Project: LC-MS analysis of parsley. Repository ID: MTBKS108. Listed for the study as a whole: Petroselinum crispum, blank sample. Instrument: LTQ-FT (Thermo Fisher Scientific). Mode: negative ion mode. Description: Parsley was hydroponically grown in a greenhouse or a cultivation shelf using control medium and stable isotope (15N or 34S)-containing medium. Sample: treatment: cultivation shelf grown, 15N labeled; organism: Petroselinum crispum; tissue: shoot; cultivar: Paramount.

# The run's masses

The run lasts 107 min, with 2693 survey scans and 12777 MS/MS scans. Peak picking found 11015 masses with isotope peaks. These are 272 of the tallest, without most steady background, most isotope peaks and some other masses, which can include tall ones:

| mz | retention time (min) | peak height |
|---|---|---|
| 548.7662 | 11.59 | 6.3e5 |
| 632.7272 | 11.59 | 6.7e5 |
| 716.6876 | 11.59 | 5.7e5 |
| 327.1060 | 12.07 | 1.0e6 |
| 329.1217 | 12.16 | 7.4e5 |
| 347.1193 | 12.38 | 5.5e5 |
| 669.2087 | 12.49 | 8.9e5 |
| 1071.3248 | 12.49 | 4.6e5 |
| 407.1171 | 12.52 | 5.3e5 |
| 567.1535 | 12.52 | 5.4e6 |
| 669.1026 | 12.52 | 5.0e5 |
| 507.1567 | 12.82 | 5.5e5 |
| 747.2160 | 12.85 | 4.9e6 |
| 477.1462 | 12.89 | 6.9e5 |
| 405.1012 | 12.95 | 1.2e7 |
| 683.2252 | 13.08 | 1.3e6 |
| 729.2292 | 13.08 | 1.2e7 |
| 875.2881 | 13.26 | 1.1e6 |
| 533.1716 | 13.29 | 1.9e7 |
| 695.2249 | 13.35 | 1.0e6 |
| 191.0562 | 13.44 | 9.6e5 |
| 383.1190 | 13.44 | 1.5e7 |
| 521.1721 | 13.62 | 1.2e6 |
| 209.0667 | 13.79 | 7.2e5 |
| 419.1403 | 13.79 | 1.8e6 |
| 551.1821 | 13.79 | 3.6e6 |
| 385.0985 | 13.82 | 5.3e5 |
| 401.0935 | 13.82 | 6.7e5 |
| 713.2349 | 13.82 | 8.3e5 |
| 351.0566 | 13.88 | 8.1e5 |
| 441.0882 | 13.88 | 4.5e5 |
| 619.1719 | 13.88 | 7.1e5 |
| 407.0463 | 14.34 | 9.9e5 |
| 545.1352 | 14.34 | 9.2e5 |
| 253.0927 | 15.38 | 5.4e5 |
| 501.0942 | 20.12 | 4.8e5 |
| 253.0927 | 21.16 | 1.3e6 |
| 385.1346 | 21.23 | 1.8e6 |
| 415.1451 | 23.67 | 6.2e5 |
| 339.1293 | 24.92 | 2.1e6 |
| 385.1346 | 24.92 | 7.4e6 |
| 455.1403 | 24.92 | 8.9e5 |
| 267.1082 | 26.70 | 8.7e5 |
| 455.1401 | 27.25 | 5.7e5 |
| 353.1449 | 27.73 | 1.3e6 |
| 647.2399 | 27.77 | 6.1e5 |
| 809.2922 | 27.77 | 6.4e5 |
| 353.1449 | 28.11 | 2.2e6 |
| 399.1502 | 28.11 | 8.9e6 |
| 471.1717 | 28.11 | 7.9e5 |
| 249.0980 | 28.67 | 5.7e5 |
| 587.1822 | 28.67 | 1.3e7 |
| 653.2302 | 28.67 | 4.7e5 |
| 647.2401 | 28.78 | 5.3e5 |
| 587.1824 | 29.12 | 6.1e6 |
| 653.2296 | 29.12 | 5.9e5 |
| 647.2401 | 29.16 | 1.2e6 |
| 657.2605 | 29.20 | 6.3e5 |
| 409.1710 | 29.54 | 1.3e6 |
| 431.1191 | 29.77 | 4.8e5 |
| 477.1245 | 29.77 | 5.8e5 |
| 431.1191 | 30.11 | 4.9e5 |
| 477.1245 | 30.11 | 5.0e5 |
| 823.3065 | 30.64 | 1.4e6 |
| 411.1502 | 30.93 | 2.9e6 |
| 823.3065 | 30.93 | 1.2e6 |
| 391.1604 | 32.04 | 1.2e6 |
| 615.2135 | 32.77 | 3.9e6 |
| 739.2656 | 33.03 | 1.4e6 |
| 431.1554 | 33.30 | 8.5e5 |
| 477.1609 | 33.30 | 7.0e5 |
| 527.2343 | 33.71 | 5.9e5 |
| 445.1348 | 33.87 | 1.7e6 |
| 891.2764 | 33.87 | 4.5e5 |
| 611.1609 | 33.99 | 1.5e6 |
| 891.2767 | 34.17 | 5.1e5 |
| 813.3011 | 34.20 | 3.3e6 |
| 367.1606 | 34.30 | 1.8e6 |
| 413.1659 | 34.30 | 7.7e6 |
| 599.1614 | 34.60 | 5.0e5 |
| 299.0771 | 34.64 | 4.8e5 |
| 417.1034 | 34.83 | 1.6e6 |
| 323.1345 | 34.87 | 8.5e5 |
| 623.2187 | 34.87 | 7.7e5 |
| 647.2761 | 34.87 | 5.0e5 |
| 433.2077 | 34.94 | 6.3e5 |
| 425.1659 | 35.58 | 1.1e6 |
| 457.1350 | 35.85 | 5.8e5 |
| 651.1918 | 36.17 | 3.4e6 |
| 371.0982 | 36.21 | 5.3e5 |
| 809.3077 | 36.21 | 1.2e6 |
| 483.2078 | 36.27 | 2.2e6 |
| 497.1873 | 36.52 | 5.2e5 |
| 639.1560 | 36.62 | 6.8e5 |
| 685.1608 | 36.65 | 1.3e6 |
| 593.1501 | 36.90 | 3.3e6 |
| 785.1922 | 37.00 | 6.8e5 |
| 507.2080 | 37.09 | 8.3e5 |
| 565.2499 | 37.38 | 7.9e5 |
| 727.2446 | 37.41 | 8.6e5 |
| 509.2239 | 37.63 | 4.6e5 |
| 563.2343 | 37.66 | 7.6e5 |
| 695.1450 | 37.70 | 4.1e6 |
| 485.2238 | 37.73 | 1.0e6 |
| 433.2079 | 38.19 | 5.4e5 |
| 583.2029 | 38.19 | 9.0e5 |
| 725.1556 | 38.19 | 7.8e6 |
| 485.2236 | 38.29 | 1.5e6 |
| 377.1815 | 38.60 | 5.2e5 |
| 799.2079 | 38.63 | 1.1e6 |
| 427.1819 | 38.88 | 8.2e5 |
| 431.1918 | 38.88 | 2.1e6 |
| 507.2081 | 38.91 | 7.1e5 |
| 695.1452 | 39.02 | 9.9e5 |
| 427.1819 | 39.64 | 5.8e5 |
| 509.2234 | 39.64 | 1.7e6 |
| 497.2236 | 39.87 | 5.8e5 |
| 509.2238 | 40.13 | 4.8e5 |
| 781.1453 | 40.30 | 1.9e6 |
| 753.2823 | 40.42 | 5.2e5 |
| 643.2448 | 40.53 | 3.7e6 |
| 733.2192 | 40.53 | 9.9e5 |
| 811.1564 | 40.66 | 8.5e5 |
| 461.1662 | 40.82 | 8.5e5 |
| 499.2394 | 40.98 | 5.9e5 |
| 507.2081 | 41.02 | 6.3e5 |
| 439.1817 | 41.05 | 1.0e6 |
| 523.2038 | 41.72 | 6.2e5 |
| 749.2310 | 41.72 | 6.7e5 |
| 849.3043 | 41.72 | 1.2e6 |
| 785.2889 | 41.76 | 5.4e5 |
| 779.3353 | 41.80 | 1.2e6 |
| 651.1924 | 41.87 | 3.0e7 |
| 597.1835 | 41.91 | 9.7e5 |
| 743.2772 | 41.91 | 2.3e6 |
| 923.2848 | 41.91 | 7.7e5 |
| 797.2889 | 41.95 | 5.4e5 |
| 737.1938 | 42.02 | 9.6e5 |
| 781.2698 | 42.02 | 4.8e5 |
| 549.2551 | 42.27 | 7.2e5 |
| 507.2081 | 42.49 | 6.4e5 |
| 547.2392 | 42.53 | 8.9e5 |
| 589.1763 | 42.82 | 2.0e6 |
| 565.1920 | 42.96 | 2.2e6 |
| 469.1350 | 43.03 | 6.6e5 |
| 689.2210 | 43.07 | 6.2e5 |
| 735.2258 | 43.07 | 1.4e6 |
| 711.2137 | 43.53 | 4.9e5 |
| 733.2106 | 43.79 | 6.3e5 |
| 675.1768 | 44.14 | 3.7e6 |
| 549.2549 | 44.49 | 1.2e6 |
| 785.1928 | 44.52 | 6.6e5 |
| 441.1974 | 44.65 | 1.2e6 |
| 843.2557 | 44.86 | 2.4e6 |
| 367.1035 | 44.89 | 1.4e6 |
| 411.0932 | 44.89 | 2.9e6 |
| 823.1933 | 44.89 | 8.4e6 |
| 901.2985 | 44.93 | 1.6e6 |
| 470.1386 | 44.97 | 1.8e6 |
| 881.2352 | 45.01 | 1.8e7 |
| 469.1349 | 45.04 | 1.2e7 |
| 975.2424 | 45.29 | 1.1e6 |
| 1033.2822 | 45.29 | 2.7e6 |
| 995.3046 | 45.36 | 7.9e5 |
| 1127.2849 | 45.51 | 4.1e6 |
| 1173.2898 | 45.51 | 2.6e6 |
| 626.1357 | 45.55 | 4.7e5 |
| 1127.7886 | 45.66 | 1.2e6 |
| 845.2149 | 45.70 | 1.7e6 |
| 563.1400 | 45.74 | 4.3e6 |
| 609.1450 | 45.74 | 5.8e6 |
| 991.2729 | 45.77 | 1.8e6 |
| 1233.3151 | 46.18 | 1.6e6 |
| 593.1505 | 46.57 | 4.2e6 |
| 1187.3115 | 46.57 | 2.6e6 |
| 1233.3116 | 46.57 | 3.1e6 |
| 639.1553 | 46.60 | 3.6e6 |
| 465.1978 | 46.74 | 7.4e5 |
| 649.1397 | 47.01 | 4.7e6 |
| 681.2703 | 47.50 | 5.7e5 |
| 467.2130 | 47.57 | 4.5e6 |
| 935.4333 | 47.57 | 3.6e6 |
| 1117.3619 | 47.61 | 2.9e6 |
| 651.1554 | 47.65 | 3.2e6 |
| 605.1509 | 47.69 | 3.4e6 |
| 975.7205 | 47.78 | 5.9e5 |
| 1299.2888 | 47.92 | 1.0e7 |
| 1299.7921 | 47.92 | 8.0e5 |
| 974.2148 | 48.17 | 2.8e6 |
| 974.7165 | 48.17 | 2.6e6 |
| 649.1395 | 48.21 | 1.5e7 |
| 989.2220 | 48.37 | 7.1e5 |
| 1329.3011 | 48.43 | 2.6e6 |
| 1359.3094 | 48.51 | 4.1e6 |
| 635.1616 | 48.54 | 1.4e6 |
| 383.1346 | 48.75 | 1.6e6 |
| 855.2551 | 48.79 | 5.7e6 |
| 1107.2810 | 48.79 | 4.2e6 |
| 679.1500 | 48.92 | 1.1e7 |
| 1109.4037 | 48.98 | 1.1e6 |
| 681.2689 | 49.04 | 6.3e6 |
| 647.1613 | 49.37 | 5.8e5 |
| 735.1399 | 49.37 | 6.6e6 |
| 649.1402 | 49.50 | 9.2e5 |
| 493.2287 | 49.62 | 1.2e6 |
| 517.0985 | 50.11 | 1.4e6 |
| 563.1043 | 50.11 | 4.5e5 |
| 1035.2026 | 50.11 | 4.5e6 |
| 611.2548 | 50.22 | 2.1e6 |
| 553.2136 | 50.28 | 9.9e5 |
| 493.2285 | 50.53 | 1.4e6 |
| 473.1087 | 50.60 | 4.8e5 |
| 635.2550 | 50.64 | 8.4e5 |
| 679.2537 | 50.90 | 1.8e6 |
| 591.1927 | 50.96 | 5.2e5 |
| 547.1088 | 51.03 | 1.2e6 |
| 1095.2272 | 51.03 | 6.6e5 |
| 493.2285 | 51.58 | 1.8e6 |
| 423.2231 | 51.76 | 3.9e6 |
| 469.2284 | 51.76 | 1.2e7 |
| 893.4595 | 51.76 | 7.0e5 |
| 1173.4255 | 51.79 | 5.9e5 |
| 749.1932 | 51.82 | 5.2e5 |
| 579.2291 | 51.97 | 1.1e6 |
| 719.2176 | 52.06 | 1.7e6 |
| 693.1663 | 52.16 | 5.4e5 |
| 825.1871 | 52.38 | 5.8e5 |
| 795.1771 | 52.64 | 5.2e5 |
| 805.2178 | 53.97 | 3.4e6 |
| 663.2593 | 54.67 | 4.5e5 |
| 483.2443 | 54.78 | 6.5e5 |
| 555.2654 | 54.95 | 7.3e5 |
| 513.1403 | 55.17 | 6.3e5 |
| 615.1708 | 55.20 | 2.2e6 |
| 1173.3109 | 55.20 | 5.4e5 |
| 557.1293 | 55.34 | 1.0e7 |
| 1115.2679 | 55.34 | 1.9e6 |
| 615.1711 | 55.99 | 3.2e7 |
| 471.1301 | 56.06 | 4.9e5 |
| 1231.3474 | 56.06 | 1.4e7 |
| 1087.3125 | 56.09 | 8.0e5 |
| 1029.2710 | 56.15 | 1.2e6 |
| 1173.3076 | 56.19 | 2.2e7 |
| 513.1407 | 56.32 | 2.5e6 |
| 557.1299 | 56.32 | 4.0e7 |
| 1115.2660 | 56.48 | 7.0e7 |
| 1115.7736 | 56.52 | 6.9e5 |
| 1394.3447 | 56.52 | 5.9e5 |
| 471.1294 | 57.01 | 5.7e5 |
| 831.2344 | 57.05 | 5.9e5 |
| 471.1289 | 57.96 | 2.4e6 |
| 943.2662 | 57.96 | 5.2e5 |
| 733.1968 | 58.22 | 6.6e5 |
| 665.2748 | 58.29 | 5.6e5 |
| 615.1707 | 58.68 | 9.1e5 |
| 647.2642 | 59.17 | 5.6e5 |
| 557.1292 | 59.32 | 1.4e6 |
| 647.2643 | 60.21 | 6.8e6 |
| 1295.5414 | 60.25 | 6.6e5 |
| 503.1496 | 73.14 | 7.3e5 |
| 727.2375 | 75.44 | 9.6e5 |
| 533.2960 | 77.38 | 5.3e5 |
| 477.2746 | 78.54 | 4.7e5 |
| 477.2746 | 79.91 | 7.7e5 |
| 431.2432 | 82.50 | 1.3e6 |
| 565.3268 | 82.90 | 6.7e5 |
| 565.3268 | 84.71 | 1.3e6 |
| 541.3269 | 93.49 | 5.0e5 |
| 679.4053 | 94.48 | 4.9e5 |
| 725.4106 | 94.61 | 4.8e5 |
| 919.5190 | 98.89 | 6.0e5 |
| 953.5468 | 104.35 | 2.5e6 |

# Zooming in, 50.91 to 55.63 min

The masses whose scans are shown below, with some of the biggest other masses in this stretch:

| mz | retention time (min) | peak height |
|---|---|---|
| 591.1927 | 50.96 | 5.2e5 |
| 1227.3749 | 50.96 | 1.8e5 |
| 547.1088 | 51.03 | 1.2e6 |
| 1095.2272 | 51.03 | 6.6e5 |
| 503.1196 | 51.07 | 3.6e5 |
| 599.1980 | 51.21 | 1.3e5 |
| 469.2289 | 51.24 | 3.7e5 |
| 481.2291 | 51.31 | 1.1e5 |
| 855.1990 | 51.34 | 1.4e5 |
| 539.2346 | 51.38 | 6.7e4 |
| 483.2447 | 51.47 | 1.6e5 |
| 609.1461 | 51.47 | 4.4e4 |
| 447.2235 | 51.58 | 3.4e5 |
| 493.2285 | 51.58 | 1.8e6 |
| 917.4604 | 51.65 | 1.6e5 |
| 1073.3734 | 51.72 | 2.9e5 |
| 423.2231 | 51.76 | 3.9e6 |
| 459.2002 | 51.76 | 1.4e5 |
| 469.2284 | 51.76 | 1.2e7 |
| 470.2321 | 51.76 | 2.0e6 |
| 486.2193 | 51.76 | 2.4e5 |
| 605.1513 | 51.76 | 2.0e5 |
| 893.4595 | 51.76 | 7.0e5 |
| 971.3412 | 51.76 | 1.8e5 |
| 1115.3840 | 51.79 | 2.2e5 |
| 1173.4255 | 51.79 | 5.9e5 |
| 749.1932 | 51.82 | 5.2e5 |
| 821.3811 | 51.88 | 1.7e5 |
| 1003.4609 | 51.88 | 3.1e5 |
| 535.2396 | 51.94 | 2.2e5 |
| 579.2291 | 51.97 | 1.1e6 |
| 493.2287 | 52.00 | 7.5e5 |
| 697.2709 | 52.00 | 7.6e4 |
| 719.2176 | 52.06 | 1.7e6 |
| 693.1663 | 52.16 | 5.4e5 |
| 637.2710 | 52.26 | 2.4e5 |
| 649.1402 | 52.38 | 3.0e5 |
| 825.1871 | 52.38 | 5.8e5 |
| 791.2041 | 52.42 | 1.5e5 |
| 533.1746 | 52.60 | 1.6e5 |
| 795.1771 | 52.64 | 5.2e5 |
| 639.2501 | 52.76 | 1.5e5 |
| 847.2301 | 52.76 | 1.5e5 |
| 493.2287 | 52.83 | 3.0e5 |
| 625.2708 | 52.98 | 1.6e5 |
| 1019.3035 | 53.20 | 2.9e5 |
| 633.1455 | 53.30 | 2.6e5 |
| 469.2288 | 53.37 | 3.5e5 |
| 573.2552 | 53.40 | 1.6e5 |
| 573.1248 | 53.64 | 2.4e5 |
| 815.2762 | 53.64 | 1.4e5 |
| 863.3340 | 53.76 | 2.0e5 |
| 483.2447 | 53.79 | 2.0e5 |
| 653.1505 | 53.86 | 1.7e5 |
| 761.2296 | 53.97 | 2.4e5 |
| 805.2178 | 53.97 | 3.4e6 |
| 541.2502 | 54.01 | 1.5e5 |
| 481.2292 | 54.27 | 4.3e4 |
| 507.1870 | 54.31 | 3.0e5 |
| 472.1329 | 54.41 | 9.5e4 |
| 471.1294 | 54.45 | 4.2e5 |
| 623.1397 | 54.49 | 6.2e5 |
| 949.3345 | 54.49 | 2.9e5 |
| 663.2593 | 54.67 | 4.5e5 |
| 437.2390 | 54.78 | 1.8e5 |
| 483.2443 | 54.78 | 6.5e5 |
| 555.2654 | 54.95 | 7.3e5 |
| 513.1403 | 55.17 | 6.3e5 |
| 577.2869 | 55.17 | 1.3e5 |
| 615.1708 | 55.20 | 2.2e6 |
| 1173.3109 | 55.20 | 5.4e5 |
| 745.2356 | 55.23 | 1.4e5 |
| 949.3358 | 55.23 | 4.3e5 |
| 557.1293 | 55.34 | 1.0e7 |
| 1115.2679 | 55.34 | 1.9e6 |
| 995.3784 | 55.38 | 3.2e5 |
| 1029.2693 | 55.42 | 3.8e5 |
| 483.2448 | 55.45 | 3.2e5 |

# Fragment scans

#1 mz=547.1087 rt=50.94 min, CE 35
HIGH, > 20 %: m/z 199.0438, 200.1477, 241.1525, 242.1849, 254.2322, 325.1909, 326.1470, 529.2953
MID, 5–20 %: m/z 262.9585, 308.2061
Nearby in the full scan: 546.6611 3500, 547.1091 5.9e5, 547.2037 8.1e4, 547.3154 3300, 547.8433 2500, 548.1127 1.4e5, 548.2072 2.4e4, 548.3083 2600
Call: Composition C25H23O14-; not identified further. This scan alone may not settle the call. Much of the strong signal is not assigned to this ion.

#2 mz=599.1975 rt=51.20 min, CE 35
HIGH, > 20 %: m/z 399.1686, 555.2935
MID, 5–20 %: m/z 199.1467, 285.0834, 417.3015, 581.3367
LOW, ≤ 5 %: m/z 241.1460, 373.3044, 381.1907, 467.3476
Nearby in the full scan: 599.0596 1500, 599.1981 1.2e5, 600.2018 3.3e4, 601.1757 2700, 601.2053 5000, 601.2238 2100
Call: Ion formula probably C27H35O15-. This scan alone may not settle the call. Much of the strong signal is not assigned to this ion.

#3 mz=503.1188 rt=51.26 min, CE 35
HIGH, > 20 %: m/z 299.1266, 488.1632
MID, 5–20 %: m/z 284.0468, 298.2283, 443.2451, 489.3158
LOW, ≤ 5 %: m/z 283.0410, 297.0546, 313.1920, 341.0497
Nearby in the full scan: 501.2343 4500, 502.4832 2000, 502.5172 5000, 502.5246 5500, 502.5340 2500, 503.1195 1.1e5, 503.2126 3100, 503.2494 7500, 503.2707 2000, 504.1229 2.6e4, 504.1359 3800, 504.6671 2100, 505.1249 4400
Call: Composition C24H23O12-; not identified further. This scan alone may not settle the call. Much of the strong signal is not assigned to this ion.

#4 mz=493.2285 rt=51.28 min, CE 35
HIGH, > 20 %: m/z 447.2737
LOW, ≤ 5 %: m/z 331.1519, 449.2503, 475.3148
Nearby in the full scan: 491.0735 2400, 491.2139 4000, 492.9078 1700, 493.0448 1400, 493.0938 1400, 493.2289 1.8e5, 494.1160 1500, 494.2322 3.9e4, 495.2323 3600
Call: Ion formula probably C22H37O12-. This scan alone may not settle the call. Much of the strong signal is not assigned to this ion.

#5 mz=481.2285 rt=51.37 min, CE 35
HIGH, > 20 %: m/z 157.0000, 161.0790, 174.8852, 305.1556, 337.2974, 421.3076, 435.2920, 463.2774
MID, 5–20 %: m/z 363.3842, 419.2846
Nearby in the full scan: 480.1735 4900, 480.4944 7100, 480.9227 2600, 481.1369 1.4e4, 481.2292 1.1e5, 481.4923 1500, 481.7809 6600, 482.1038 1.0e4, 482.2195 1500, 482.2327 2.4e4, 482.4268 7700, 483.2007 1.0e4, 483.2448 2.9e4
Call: Ion formula probably C21H37O12-. Much of the strong signal is not assigned to this ion.

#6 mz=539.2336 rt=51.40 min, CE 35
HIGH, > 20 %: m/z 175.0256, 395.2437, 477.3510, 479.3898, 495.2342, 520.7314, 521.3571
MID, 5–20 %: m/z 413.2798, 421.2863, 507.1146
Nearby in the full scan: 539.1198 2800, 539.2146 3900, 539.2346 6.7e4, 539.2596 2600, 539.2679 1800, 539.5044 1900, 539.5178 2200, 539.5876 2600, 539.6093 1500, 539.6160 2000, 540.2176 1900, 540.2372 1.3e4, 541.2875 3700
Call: Ion formula probably C23H39O14-. Another ion of the same compound would help confirm this. Much of the strong signal is not assigned to this ion.

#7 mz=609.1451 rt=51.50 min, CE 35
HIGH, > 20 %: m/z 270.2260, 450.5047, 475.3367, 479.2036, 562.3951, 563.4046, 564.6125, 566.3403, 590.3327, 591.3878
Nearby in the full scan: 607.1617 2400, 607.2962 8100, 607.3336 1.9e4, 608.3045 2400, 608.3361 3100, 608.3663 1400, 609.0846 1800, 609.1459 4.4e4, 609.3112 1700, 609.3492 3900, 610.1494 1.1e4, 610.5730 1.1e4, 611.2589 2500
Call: Ion formula probably C27H29O16-. Much of the strong signal is not assigned to this ion.

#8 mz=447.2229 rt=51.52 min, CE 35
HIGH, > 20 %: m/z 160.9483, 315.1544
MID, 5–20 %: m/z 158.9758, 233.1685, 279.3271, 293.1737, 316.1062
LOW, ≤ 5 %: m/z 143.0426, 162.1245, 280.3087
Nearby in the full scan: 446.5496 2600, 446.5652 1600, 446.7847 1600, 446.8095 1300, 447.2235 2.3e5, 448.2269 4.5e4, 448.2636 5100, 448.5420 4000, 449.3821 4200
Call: Ion formula probably C21H35O10-. Another ion of the same compound would help confirm this. Much of the strong signal is not assigned to this ion.

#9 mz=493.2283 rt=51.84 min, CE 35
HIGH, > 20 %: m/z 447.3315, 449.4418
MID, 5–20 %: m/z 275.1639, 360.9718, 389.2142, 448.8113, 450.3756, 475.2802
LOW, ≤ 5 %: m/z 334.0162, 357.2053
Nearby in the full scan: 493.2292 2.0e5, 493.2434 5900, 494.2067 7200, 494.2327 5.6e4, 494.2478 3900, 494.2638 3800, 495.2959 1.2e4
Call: Ion formula probably C22H37O12-. Another ion of the same compound would help confirm this. Much of the strong signal is not assigned to this ion.

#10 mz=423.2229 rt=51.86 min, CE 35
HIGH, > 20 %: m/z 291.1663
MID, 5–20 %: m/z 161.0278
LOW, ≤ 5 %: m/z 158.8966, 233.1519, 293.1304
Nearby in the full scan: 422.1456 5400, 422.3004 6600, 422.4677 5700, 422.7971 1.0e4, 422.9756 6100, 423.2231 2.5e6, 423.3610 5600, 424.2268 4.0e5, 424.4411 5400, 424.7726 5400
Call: Composition C19H35O10-; not identified further. This scan alone may not settle the call.

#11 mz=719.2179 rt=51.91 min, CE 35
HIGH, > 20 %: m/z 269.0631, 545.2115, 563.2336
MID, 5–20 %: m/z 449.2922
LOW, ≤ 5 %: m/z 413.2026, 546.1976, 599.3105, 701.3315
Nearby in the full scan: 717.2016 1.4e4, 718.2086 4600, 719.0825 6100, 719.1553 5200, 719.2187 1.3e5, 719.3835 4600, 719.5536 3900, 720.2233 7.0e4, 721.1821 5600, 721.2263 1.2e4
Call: Ion formula probably C34H39O17-. This scan alone may not settle the call.

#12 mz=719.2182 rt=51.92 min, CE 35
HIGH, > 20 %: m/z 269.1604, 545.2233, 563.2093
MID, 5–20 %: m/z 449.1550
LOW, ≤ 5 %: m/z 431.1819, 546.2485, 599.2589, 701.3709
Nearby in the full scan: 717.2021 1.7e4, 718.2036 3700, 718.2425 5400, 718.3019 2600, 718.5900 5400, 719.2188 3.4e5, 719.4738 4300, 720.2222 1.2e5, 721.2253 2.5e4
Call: Ion formula probably C34H39O17-. This scan alone may not settle the call.

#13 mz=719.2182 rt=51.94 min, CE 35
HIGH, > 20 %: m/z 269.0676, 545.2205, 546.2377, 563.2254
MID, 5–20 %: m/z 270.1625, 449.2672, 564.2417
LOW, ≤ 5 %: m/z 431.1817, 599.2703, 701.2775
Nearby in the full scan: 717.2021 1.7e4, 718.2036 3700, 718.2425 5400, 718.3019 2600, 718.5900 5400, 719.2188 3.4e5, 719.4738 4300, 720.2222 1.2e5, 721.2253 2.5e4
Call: Ion formula probably C34H39O17-. This scan alone may not settle the call. Confidence 0.79.
Peak formulas, by exact mass: 269.0676 C12H13O7- | 545.2205 C32H33O8-

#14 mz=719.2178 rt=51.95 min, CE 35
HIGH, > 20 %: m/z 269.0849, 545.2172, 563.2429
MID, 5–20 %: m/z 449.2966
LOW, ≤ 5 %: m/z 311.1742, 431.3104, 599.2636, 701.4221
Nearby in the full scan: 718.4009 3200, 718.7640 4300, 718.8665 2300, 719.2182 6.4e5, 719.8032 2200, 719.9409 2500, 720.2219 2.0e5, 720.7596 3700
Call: Ion formula probably C34H39O17-. This scan alone may not settle the call. Confidence 0.79.
Peak formulas, by exact mass: 545.2172 C32H33O8-

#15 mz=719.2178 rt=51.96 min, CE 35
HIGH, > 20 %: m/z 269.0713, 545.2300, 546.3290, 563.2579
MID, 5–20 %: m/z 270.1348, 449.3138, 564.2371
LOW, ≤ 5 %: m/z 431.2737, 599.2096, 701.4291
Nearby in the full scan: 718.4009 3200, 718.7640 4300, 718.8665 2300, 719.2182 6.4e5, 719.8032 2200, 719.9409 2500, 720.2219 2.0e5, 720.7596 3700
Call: Ion formula probably C34H39O17-. This scan alone may not settle the call. Much of the strong signal is not assigned to this ion.

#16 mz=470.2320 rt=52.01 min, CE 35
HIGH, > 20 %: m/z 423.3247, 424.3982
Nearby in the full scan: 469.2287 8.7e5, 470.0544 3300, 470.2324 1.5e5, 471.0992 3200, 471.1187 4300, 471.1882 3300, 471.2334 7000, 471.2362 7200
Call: Ion formula probably C20H37O12-. The selected precursor is its M+1 isotope peak.

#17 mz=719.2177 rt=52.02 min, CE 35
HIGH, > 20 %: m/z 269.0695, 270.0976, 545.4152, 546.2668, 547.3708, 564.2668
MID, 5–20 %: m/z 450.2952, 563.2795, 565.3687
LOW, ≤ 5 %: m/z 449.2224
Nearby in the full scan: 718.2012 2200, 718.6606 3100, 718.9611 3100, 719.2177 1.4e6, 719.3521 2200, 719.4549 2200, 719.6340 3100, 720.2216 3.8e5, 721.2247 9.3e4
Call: Ion formula probably C34H39O17-. This scan alone may not settle the call. Much of the strong signal is not assigned to this ion.

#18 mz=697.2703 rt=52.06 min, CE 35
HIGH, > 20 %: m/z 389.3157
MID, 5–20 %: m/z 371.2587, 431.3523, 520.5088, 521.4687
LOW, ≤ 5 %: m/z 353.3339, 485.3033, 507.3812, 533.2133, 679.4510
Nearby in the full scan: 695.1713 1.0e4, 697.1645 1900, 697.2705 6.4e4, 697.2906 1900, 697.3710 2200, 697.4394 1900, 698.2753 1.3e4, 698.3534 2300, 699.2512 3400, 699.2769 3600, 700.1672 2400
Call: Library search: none. Formula candidates: C27H46N4O15P-, score 0.48.

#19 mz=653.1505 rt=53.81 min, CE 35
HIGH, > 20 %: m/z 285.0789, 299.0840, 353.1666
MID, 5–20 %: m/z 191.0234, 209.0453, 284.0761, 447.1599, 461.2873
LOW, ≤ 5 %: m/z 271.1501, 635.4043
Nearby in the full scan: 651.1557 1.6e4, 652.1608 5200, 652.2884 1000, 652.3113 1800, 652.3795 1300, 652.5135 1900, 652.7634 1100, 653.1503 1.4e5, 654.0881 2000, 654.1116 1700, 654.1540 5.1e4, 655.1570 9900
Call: Ion formula probably C32H29O15-. This scan alone may not settle the call. Much of the strong signal is not assigned to this ion.

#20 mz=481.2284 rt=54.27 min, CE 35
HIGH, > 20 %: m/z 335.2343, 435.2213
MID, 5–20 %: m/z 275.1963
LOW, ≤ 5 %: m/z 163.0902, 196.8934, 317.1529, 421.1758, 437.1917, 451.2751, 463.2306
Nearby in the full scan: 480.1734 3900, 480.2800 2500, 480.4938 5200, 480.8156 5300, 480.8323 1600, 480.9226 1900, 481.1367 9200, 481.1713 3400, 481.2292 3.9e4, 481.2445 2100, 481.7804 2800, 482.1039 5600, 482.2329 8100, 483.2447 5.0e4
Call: Ion formula probably C21H37O12-. Another ion of the same compound would help confirm this.

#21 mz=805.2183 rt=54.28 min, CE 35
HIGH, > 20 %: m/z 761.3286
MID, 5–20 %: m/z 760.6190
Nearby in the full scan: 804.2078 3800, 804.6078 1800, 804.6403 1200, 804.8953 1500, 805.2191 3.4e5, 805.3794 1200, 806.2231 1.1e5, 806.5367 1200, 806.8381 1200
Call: Ion formula probably C37H41O20-. This scan alone may not settle the call. Much of the strong signal is not assigned to this ion.

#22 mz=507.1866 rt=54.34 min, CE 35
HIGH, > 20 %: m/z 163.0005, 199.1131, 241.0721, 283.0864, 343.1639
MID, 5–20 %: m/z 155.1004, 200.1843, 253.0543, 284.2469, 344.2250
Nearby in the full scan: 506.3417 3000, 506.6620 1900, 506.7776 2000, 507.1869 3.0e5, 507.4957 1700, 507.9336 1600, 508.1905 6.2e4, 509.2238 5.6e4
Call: Composition C25H31O11-; not identified further. This scan alone may not settle the call.

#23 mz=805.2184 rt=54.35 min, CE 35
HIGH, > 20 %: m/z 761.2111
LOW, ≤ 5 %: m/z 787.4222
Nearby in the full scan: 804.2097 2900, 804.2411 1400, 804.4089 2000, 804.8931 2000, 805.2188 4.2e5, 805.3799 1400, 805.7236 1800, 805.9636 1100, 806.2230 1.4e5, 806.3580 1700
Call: Ion formula probably C37H41O20-. This scan alone may not settle the call. Much of the strong signal is not assigned to this ion.

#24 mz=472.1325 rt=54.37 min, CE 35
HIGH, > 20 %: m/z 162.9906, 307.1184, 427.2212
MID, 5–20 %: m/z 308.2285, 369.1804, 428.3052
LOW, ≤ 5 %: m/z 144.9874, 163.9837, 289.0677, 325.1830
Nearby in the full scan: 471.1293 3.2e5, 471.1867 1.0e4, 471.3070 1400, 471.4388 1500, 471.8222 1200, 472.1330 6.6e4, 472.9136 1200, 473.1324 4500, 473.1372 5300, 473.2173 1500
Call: Ion formula probably C24H23O10-. The selected precursor is its M+1 isotope peak.

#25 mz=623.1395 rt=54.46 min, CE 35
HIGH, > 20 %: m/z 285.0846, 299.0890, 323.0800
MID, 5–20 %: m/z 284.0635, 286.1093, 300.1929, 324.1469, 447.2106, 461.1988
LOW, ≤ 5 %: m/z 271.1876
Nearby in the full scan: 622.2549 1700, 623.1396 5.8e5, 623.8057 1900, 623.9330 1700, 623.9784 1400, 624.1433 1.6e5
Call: Composition C31H27O14-; not identified further. This scan alone may not settle the call.

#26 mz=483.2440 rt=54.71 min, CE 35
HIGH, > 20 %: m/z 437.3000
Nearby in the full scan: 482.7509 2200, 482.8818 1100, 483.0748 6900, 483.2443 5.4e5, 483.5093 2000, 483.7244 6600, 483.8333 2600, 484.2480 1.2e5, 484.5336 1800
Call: Ion formula probably C21H39O12-. Another ion of the same compound would help confirm this. Much of the strong signal is not assigned to this ion.

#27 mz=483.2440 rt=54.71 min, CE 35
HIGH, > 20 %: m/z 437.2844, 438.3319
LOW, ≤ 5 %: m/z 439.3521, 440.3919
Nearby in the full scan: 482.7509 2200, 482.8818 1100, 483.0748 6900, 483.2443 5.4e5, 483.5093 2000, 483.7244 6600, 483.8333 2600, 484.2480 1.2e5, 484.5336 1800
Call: Ion formula probably C21H39O12-. Another ion of the same compound would help confirm this. Much of the strong signal is not assigned to this ion.

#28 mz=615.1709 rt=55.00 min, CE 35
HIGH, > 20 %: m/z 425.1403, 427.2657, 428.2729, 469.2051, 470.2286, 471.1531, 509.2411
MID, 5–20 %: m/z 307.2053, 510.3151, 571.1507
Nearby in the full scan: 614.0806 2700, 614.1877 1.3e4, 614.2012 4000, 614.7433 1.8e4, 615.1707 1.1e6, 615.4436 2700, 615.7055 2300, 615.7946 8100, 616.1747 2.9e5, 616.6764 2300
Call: Composition C30H31O14-; not identified further. This scan alone may not settle the call. Much of the strong signal is not assigned to this ion.

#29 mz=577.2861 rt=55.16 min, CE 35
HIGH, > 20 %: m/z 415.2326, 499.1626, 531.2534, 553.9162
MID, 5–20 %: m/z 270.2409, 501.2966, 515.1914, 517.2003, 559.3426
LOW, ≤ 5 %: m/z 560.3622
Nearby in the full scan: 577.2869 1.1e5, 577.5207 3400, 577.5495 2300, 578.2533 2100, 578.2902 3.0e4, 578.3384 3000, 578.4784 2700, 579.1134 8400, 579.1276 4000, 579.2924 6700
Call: Ion formula probably C27H45O13-. This scan alone may not settle the call. Much of the strong signal is not assigned to this ion.

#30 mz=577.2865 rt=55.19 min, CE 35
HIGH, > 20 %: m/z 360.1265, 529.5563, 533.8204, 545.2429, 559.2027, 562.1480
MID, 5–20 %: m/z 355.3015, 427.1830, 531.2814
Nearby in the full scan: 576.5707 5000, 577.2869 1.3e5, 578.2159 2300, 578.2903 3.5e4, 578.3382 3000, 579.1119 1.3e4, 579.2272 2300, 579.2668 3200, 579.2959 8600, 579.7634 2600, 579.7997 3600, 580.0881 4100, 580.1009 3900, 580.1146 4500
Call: Ion formula probably C27H45O13-. This scan alone may not settle the call. Much of the strong signal is not assigned to this ion.

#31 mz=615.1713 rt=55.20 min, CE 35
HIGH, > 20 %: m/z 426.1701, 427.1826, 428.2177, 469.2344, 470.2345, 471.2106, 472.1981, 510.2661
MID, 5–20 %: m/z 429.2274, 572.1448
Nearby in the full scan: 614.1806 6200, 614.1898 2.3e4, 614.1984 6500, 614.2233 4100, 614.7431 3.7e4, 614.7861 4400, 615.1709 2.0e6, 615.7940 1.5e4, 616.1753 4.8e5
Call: Composition C30H31O14-; not identified further. This scan alone may not settle the call. Much of the strong signal is not assigned to this ion.

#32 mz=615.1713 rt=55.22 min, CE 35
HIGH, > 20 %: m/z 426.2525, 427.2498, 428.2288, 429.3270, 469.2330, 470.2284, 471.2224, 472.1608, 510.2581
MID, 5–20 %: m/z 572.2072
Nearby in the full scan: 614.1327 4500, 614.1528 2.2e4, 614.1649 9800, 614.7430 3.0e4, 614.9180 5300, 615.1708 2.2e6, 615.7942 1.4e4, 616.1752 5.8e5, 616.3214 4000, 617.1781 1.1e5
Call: Composition C30H31O14-; not identified further. This scan alone may not settle the call. Much of the strong signal is not assigned to this ion.

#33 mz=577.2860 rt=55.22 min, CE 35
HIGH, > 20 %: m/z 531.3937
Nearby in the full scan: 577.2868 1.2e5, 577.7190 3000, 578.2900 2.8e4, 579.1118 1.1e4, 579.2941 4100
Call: Ion formula probably C27H45O13-. This scan alone may not settle the call. Much of the strong signal is not assigned to this ion.

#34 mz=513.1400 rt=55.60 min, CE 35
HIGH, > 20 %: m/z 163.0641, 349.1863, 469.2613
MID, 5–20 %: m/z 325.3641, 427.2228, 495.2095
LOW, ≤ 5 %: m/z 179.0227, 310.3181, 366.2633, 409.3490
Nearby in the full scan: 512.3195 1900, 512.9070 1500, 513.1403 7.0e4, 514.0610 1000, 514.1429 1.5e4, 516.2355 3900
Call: Composition C26H25O11-; not identified further. This scan alone may not settle the call. Much of the strong signal is not assigned to this ion.

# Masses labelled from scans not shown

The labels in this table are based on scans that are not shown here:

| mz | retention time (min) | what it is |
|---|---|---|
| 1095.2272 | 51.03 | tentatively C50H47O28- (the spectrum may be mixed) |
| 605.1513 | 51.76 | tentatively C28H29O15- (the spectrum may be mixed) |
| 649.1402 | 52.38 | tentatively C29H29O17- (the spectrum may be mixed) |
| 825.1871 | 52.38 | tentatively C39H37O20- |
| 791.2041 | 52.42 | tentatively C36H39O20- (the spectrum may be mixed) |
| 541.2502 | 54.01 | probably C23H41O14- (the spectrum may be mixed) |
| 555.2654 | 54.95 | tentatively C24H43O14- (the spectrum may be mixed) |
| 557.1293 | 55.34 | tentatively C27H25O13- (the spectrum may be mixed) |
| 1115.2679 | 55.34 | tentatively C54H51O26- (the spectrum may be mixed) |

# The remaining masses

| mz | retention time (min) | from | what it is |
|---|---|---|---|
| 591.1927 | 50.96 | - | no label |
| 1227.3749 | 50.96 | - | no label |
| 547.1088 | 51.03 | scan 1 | probably C25H23O14- (the spectrum may be mixed) |
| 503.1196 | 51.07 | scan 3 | probably C24H23O12- (the spectrum may be mixed) |
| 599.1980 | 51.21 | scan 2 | tentatively C27H35O15- (the spectrum may be mixed) |
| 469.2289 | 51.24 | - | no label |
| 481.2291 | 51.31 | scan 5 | tentatively C21H37O12- (the spectrum may be mixed) |
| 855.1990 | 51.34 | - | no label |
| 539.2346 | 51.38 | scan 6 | tentatively C23H39O14- (the spectrum may be mixed) |
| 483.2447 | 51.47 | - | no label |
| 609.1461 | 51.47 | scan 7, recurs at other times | tentatively C27H29O16- (the spectrum may be mixed) (perhaps background, or a peak's tail) |
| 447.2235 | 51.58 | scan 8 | tentatively C21H35O10- (the spectrum may be mixed) |
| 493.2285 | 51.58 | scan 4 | tentatively C22H37O12- (the spectrum may be mixed) |
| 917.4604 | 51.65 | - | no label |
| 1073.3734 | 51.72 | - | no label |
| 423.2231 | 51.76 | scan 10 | probably C19H35O10-, which with 469.2284, 459.2002 and 486.2193 fits [M-H]- of C19H36O10 |
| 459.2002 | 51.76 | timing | probably [M+Cl]- of the molecule that gives 423.2231 (C19H36O10) |
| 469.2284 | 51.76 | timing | probably [M+HCOO]- of the molecule that gives 423.2231 (C19H36O10) |
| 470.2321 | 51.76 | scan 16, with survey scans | probably an isotope peak of 469.2284 |
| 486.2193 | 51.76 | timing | probably [M+NO3]- of the molecule that gives 423.2231 (C19H36O10) |
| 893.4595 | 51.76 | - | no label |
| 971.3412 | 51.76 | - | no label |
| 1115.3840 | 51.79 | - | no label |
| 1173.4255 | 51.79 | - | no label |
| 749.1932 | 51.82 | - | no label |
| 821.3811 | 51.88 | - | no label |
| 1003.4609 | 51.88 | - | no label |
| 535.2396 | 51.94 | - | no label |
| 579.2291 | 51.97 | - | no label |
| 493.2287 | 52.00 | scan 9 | tentatively C22H37O12- (the spectrum may be mixed) |
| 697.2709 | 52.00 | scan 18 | no label |
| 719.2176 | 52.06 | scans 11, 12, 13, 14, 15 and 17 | tentatively C34H39O17- |
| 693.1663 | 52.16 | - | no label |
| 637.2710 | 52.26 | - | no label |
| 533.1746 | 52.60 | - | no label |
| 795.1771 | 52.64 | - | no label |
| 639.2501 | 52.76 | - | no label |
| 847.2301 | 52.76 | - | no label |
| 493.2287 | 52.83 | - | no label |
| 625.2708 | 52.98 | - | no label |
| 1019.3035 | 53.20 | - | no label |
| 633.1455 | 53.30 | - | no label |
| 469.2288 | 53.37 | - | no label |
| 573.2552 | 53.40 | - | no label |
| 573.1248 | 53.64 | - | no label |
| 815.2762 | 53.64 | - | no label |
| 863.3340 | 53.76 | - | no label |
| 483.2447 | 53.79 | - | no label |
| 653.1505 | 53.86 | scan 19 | tentatively C32H29O15- (the spectrum may be mixed) |
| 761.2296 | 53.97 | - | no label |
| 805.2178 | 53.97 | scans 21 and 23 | tentatively C37H41O20- (the spectrum may be mixed) |
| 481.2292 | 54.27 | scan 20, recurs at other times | tentatively C21H37O12- (perhaps background, or a peak's tail) |
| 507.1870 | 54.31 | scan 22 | probably C25H31O11- |
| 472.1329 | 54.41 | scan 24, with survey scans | probably an isotope peak of 471.1294 |
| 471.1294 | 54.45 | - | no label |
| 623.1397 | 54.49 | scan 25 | probably C31H27O14- |
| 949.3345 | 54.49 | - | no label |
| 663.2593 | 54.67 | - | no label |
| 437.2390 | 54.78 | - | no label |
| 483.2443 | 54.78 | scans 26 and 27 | tentatively C21H39O12- (the spectrum may be mixed) |
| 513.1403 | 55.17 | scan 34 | probably C26H25O11- (the spectrum may be mixed) |
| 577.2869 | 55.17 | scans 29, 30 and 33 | tentatively C27H45O13- (the spectrum may be mixed) |
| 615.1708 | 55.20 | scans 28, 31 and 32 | probably C30H31O14- (the spectrum may be mixed) |
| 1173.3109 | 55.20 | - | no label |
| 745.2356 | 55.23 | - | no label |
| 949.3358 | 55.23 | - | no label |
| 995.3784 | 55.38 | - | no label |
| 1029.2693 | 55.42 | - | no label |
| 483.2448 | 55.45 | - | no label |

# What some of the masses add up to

- At 51.76 min, 4 masses probably come from one molecule, C19H36O10: 423.2231 [M-H]-, 469.2284 [M+HCOO]-, 459.2002 [M+Cl]- and 486.2193 [M+NO3]-.